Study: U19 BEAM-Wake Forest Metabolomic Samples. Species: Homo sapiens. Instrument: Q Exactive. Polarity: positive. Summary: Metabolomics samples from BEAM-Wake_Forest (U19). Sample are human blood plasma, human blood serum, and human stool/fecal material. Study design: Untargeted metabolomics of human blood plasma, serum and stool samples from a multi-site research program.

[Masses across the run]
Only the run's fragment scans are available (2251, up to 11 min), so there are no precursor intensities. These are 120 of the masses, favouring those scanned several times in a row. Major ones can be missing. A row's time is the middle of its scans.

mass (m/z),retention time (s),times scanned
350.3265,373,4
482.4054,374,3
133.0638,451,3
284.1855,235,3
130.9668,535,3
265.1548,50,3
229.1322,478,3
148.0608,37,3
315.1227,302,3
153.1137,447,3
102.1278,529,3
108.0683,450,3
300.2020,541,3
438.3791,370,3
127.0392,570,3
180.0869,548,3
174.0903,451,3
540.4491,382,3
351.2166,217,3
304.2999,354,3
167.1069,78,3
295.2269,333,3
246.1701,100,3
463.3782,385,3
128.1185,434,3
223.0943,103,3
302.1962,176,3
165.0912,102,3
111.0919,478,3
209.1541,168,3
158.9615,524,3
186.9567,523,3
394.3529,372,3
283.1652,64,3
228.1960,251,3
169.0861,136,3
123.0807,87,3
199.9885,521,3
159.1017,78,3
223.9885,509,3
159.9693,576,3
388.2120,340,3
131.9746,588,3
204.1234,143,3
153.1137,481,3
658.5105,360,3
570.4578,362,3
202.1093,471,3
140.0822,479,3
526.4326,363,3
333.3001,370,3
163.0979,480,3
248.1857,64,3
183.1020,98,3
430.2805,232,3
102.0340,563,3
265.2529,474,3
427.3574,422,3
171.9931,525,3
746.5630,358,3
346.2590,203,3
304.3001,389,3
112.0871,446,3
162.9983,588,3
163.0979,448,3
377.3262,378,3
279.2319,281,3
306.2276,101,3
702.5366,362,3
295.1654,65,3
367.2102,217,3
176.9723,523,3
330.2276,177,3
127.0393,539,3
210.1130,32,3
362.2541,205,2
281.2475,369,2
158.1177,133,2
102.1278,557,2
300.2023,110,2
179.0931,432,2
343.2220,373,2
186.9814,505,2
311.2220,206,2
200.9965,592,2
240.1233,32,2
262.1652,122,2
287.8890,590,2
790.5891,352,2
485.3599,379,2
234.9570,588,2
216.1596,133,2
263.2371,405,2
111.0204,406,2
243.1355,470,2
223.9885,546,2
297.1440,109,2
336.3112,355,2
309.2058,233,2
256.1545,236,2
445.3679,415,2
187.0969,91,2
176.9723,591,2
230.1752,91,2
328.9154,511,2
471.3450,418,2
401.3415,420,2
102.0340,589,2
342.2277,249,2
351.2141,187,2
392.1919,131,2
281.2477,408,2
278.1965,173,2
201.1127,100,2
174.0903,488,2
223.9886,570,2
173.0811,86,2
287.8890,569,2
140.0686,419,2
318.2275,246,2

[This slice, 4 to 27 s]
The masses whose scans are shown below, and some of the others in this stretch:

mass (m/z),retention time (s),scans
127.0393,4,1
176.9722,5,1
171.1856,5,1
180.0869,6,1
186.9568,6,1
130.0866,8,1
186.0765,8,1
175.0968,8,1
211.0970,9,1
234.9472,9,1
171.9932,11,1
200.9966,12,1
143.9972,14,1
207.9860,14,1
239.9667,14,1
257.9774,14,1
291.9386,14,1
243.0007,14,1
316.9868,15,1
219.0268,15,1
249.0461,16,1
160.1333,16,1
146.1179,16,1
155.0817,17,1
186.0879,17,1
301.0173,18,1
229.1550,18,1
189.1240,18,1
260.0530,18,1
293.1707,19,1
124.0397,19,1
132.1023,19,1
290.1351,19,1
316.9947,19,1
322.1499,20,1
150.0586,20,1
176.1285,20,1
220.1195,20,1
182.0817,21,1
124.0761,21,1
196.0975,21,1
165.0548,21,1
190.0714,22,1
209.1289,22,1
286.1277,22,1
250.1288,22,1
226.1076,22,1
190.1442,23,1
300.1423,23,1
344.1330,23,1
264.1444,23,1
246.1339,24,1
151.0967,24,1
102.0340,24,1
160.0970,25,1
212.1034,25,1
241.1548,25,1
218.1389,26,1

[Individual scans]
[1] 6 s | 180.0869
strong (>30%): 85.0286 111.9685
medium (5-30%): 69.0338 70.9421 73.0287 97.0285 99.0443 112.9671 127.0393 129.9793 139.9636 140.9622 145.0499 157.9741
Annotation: Mass differences fit H2O + NH3 to 145.0499. Ion C6H14NO5+, likely [M+NH4]+ of C6H10O5; structure open. Some main peaks are unassigned, so the spectrum may be mixed.

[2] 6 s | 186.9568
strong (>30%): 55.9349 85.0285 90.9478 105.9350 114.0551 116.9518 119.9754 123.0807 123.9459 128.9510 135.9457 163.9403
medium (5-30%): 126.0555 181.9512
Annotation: Likely inorganic or metal-containing ion. (p = 0.80)

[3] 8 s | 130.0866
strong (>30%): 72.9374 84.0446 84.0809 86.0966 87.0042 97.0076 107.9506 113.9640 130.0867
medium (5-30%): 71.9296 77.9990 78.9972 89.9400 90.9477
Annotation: Mass differences fit CO2 to 86.0966, CH2O2 to 84.0809, C2H6O to 84.0446. Ion C6H12NO2+, likely [M+H]+ of C6H11NO2; structure open. Some main peaks are unassigned, so the spectrum may be mixed.

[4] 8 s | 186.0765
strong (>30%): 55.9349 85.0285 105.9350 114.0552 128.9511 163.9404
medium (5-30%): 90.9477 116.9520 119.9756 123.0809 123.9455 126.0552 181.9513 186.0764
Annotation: Likely inorganic or metal-containing ion. (p = 0.80)

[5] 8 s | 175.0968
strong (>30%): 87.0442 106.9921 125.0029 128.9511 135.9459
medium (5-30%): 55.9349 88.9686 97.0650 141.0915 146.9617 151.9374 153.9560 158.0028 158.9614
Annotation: Tentative composition C8H15O4+. The call may need more than this one scan. Some main peaks are unassigned, so the spectrum may be mixed.

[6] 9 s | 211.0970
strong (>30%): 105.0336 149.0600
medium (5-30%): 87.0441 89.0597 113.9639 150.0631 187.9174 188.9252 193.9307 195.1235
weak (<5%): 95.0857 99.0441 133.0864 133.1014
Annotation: [M+H]+ of C11H14O4; a weak lead is 2-(2-Hydroxyethoxy)ethyl benzoate, O=C(OCCOCCO)c1ccccc1 or something close to it. (p = 0.52).
Ranked candidates for C11H14O4 [M+H]+:
  2-(2-Hydroxyethoxy)ethyl benzoate, O=C(OCCOCCO)c1ccccc1 (0.43)
  other (0.57)

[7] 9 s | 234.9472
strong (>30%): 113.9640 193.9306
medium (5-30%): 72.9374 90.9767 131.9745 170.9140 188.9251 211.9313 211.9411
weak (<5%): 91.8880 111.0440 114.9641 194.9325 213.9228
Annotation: Likely inorganic or metal-containing ion. (p = 0.80)

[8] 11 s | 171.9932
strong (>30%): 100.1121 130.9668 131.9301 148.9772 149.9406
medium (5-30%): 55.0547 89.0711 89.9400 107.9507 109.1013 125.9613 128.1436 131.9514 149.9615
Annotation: Likely inorganic or metal-containing ion. (p = 0.80)

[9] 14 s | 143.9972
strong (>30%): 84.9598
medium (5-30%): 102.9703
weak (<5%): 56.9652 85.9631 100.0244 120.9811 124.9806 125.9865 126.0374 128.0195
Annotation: Likely inorganic or metal-containing ion. (p = 0.80)

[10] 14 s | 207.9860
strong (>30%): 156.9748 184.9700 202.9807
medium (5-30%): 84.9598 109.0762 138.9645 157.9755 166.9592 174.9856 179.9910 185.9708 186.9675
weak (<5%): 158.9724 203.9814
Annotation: Likely inorganic or metal-containing ion. (p = 0.80)

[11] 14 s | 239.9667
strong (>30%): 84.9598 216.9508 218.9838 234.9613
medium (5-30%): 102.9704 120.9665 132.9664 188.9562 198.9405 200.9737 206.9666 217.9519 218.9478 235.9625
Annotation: Likely inorganic or metal-containing ion. (p = 0.80)

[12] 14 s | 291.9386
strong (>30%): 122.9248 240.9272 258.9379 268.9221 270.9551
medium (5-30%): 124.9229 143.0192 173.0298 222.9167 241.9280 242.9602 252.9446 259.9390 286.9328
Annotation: Likely inorganic or metal-containing ion. (p = 0.65)

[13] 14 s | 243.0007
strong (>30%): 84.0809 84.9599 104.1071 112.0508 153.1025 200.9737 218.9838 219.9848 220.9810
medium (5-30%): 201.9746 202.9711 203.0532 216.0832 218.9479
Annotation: Likely inorganic or metal-containing ion. (p = 0.80)

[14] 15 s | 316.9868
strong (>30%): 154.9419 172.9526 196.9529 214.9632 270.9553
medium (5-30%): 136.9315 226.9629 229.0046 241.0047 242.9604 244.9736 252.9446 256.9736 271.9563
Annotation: Likely inorganic or metal-containing ion. (p = 0.65)

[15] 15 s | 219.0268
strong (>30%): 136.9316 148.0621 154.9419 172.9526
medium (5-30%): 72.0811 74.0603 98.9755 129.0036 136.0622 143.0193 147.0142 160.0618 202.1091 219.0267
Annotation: Tentative composition C6H12KO6+. A better scan would help confirm this. Some main peaks are unassigned, so the spectrum may be mixed.

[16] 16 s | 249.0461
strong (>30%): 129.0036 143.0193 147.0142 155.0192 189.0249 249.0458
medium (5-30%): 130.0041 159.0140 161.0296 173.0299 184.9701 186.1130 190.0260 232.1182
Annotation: Mass differences fit C2H4O2 to 189.0249. Formula: undetermined. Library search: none.

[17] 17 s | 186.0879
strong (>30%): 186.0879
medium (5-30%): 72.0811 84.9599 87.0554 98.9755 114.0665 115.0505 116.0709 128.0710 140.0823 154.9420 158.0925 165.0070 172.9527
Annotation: Mass differences fit CO to 158.0925, CH2O2 to 140.0823. The ion is C7H12N3O3+. A better scan would help confirm this.

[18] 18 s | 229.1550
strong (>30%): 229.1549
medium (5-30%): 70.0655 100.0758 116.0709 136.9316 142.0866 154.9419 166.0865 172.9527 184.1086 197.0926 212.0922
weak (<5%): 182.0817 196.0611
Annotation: The ion is C11H21N2O3+. A better scan would help confirm this.

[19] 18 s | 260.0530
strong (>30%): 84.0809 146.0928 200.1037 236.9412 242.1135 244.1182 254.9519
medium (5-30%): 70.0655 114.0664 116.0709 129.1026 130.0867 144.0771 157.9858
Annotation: Tentative composition C6H15NO8P+. The call may need more than this one scan.

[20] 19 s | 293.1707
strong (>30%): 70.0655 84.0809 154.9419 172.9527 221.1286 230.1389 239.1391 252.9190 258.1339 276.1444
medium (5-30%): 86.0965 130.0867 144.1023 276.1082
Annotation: Mass differences fit NH3 to 276.1444, H2O + NH3 to 258.1339, 3 H2O to 239.1391. Tentative composition C12H25N2O6+. (p = 0.74)

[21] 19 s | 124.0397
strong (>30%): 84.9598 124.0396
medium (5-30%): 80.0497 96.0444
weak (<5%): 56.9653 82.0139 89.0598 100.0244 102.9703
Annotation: Mass differences fit CO to 96.0444, CO2 to 80.0497. Likely nicotinic acid, O=C(O)c1cccnc1 (C6H5NO2, [M+H]+).

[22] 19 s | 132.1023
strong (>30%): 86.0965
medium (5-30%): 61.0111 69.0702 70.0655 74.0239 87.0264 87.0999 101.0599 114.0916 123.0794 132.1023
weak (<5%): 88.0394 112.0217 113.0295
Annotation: Mass differences fit CH2O2 to 86.0965. Ion C6H14NO2+, likely [M+H]+ of C6H13NO2; structure open. (p = 0.86).
Ranked candidates for C6H13NO2 [M+H]+:
  Isoleucine, CCC(C)C(N)C(=O)O (0.13)
  Norleucine, CCCCC(N)C(=O)O (0.04)
  Leucine, CC(C)CC(N)C(=O)O (0.03)
  other (0.80)

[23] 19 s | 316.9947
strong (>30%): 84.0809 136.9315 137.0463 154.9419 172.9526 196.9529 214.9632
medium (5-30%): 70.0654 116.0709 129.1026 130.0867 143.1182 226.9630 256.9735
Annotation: Mass differences fit C2H4O2 to 256.9735, C6H10O5 to 154.9419, C6H12O6 to 136.9315. Small ions: 137.0463 C5H5N4O+, 116.0709 C5H10NO2+, 84.0809 C5H10N+, 70.0654 C4H8N+. Often a marker: 84.0809 (lysine or pipecolate immonium), 70.0654 (proline immonium); isomers are possible. Formula: undetermined. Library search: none.

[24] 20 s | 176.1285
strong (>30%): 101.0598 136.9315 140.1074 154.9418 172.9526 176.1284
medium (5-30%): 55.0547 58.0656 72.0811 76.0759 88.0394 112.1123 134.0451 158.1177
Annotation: Mass differences fit H2O to 158.1177, 2 H2O to 140.1074, CH2O2 + H2O to 112.1123. Ion C8H18NO3+, likely [M+H]+ of C8H17NO3; structure open. (p = 0.95).
Ranked candidates for C8H17NO3 [M+H]+:
  2-(1-hydroxypropan-2-ylamino)-3-methylbutanoic acid, CC(CO)NC(C(=O)O)C(C)C (0.15)
  5-(2-hydroxypropylamino)pentanoic acid, CC(O)CNCCCCC(=O)O (0.05)
  2-(1-hydroxypropan-2-ylamino)pentanoic acid, CCCC(NC(C)CO)C(=O)O (0.03)
  other (0.77)

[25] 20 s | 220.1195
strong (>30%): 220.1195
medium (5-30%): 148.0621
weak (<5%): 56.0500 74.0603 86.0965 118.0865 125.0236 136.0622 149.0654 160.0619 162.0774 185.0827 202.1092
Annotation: The ion is C10H14N5O+. (p = 1.00) Likely class: Imidazopyrimidines.

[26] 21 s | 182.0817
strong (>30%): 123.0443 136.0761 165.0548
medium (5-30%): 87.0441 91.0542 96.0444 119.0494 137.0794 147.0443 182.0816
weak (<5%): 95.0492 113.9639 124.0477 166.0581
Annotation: Tyrosine, C9H11NO3, [M+H]+, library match (level 2). SMILES NC(Cc1ccc(O)cc1)C(=O)O

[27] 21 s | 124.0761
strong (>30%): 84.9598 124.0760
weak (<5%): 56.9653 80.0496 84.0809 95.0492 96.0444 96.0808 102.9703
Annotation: The ion is C7H10NO+. A better scan would help confirm this.

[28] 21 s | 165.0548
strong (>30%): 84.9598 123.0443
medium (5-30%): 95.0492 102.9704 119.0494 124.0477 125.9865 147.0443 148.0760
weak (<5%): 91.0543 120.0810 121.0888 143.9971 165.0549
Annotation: Elutes with scan 26, and the two masses fit one molecule, C9H11NO3, as [M+H]+ there and [M+H-NH3]+ here. So this ion is probably C9H9O3+.

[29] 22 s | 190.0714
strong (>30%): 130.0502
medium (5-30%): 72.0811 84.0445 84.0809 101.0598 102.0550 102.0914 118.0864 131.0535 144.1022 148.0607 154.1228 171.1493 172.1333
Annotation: Mass differences fit C2H2O to 148.0607, C2H4O2 to 130.0502. Likely N-acetyl-dl-glutamic acid, CC(=O)NC(CCC(=O)O)C(=O)O (C7H11NO5, [M+H]+). (p = 0.87).
Ranked candidates for C7H11NO5 [M+H]+:
  N-acetyl-dl-glutamic acid, CC(=O)NC(CCC(=O)O)C(=O)O (0.87)
  other (0.13)

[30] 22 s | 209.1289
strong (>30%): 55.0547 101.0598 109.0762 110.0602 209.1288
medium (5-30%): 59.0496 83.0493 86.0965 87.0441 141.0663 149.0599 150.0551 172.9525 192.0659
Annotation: Mass differences fit C3H9N to 150.0551. Tentative composition C11H17N2O2+. (p = 0.84)

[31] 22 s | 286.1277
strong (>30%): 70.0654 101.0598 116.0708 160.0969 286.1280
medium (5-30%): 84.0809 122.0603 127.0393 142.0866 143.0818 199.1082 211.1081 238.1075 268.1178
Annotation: Mass differences fit H2O to 268.1178. Tentative composition C13H20NO6+. A better scan would help confirm this. (p = 0.71).
Ranked candidates for C13H19NO6 [M+H]+:
  5-hydroxymethyl-2-furoylcarnitine, C[N+](C)(C)CC(CC(=O)[O-])OC(=O)c1ccc(CO)o1 (0.32)
  C=C(C(=C)C(=O)OC(CC(=O)[O-])C[N+](C)(C)C)C(=O)O (0.04)
  other (0.64)

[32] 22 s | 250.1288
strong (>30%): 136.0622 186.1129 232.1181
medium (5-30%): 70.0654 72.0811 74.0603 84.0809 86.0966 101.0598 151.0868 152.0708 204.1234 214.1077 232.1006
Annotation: Mass differences fit H2O to 232.1181, 2 H2O to 214.1077, CH2O2 to 204.1234, CH2O2 + H2O to 186.1129. Ion C10H20NO6+, likely [M+H]+ of C10H19NO6; structure open. (p = 0.90).
Ranked candidates for C10H19NO6 [M+H]+:
  CC(C)C(NCC(=O)C(O)C(O)CO)C(=O)O (0.20)
  CC(C)C(NCC1(O)OCC(O)C1O)C(=O)O (in silico) (0.06)
  other (0.74)

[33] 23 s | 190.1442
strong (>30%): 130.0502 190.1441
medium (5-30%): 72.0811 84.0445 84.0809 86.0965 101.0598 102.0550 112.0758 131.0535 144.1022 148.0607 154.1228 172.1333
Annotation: Mass differences fit H2O to 172.1333, 2 H2O to 154.1228. Ion C9H20NO3+, likely [M+H]+ of C9H19NO3; structure open. (p = 0.87)

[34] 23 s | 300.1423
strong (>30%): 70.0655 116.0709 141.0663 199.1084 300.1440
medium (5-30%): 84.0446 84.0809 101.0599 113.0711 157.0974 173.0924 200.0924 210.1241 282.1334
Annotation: Small ions: 141.0663 C6H9N2O2+, 116.0709 C5H10NO2+, 101.0599 C5H9O2+, 84.0809 C5H10N+, 70.0655 C4H8N+. Often a marker: 84.0809 (lysine or pipecolate immonium), 70.0655 (proline immonium); isomers are possible. Formula: undetermined. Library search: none.

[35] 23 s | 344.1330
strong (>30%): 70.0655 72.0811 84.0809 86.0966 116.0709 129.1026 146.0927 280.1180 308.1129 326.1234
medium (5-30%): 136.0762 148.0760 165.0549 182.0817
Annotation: Mass differences fit H2O to 326.1234, 2 H2O to 308.1129, CH2O2 + H2O to 280.1180. The ion is C15H22NO8+. (p = 0.98) Likely class: Carboxylic acids and derivatives.

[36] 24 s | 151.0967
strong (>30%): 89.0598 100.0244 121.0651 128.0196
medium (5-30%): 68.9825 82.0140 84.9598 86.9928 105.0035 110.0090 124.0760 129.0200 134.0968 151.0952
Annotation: The ion is C6H15O4+. Some main peaks are unassigned, so the spectrum may be mixed.

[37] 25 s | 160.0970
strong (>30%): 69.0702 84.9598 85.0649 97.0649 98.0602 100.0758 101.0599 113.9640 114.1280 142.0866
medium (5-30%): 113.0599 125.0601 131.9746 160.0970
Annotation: Mass differences fit H2O to 142.0866, H2O + NH3 to 125.0601, C2H4O2 to 100.0758, C2H5NO2 to 85.0649. Ion C7H14NO3+, likely [M+H]+ of C7H13NO3; structure open. (p = 0.78)

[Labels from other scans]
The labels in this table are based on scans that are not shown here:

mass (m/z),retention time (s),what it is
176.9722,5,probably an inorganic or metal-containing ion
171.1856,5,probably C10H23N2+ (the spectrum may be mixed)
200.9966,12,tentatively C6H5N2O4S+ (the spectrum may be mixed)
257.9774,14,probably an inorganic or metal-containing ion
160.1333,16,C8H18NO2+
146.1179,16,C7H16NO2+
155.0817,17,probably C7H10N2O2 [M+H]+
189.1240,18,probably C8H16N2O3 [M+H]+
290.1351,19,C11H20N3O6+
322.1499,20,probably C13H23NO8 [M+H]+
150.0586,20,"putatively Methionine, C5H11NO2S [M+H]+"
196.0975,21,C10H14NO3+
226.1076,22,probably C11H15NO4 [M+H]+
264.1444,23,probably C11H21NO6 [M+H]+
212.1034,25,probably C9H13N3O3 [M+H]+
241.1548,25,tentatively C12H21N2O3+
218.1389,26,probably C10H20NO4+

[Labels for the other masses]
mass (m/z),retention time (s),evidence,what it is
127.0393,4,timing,probably [M+H-2H2O]+ of the molecule that gives 180.0869 (C6H10O5)
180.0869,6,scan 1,probably C6H10O5 [M+NH4]+ (the spectrum may be mixed)
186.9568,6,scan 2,probably an inorganic or metal-containing ion
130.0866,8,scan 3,probably C6H11NO2 [M+H]+ (the spectrum may be mixed)
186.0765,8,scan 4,probably an inorganic or metal-containing ion
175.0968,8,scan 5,tentatively C8H15O4+ (the spectrum may be mixed)
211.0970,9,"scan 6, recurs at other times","tentatively 2-(2-Hydroxyethoxy)ethyl benzoate or an isomer, C11H14O4 [M+H]+, usually a lab contaminant (perhaps background, or a peak's tail)"
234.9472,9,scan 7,probably an inorganic or metal-containing ion
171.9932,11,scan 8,probably an inorganic or metal-containing ion
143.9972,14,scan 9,probably an inorganic or metal-containing ion
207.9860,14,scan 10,probably an inorganic or metal-containing ion
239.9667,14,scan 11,probably an inorganic or metal-containing ion
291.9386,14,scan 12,probably an inorganic or metal-containing ion
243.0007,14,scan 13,probably an inorganic or metal-containing ion
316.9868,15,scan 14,probably an inorganic or metal-containing ion
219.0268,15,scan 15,tentatively C6H12KO6+ (the spectrum may be mixed)
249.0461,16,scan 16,unassigned
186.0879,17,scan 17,probably C7H12N3O3+
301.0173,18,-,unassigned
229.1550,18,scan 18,probably C11H21N2O3+
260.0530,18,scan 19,tentatively C6H15NO8P+
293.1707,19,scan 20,tentatively C12H25N2O6+
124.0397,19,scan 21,"likely nicotinic acid, C6H5NO2 [M+H]+"
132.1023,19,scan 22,probably C6H13NO2 [M+H]+
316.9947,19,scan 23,unassigned
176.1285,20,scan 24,probably C8H17NO3 [M+H]+
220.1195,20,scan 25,C10H14N5O+
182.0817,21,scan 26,"putatively Tyrosine, C9H11NO3 [M+H]+"
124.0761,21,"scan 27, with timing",probably [M+H-2H2O]+ of the molecule that gives 160.0970 (C7H13NO3)
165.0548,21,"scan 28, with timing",probably [M+H-NH3]+ of the molecule that gives 182.0817 (putatively Tyrosine)
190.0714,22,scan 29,"likely N-acetyl-dl-glutamic acid, C7H11NO5 [M+H]+"
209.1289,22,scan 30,tentatively C11H17N2O2+
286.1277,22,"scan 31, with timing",probably [M+H-2H2O]+ of the molecule that gives 322.1499 (C13H23NO8)
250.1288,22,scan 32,probably C10H19NO6 [M+H]+
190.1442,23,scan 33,probably C9H19NO3 [M+H]+
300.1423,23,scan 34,unassigned
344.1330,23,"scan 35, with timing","C15H22NO8+, though it may just be [M+Na]+ of the molecule that gives 322.1499 (C13H23NO8)"
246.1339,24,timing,probably [M+H-H2O]+ of the molecule that gives 264.1444 (C11H21NO6)
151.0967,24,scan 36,probably C6H15O4+ (the spectrum may be mixed)
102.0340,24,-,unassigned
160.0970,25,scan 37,probably C7H13NO3 [M+H]+

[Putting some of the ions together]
- At 6 s, 2 masses probably come from one molecule, C6H10O5: 180.0869 [M+NH4]+ and 127.0393 [M+H-2H2O]+.
- At 20 s, 2 masses probably come from one molecule, C13H23NO8: 322.1499 [M+H]+ and 286.1277 [M+H-2H2O]+.
- At 21 s, 2 masses probably come from one molecule, putatively Tyrosine (C9H11NO3): 182.0817 [M+H]+ and 165.0548 [M+H-NH3]+.
- At 23 s, 2 masses probably come from one molecule, C11H21NO6: 264.1444 [M+H]+ and 246.1339 [M+H-H2O]+.
- At 25 s, 2 masses probably come from one molecule, C7H13NO3: 160.0970 [M+H]+ and 124.0761 [M+H-2H2O]+.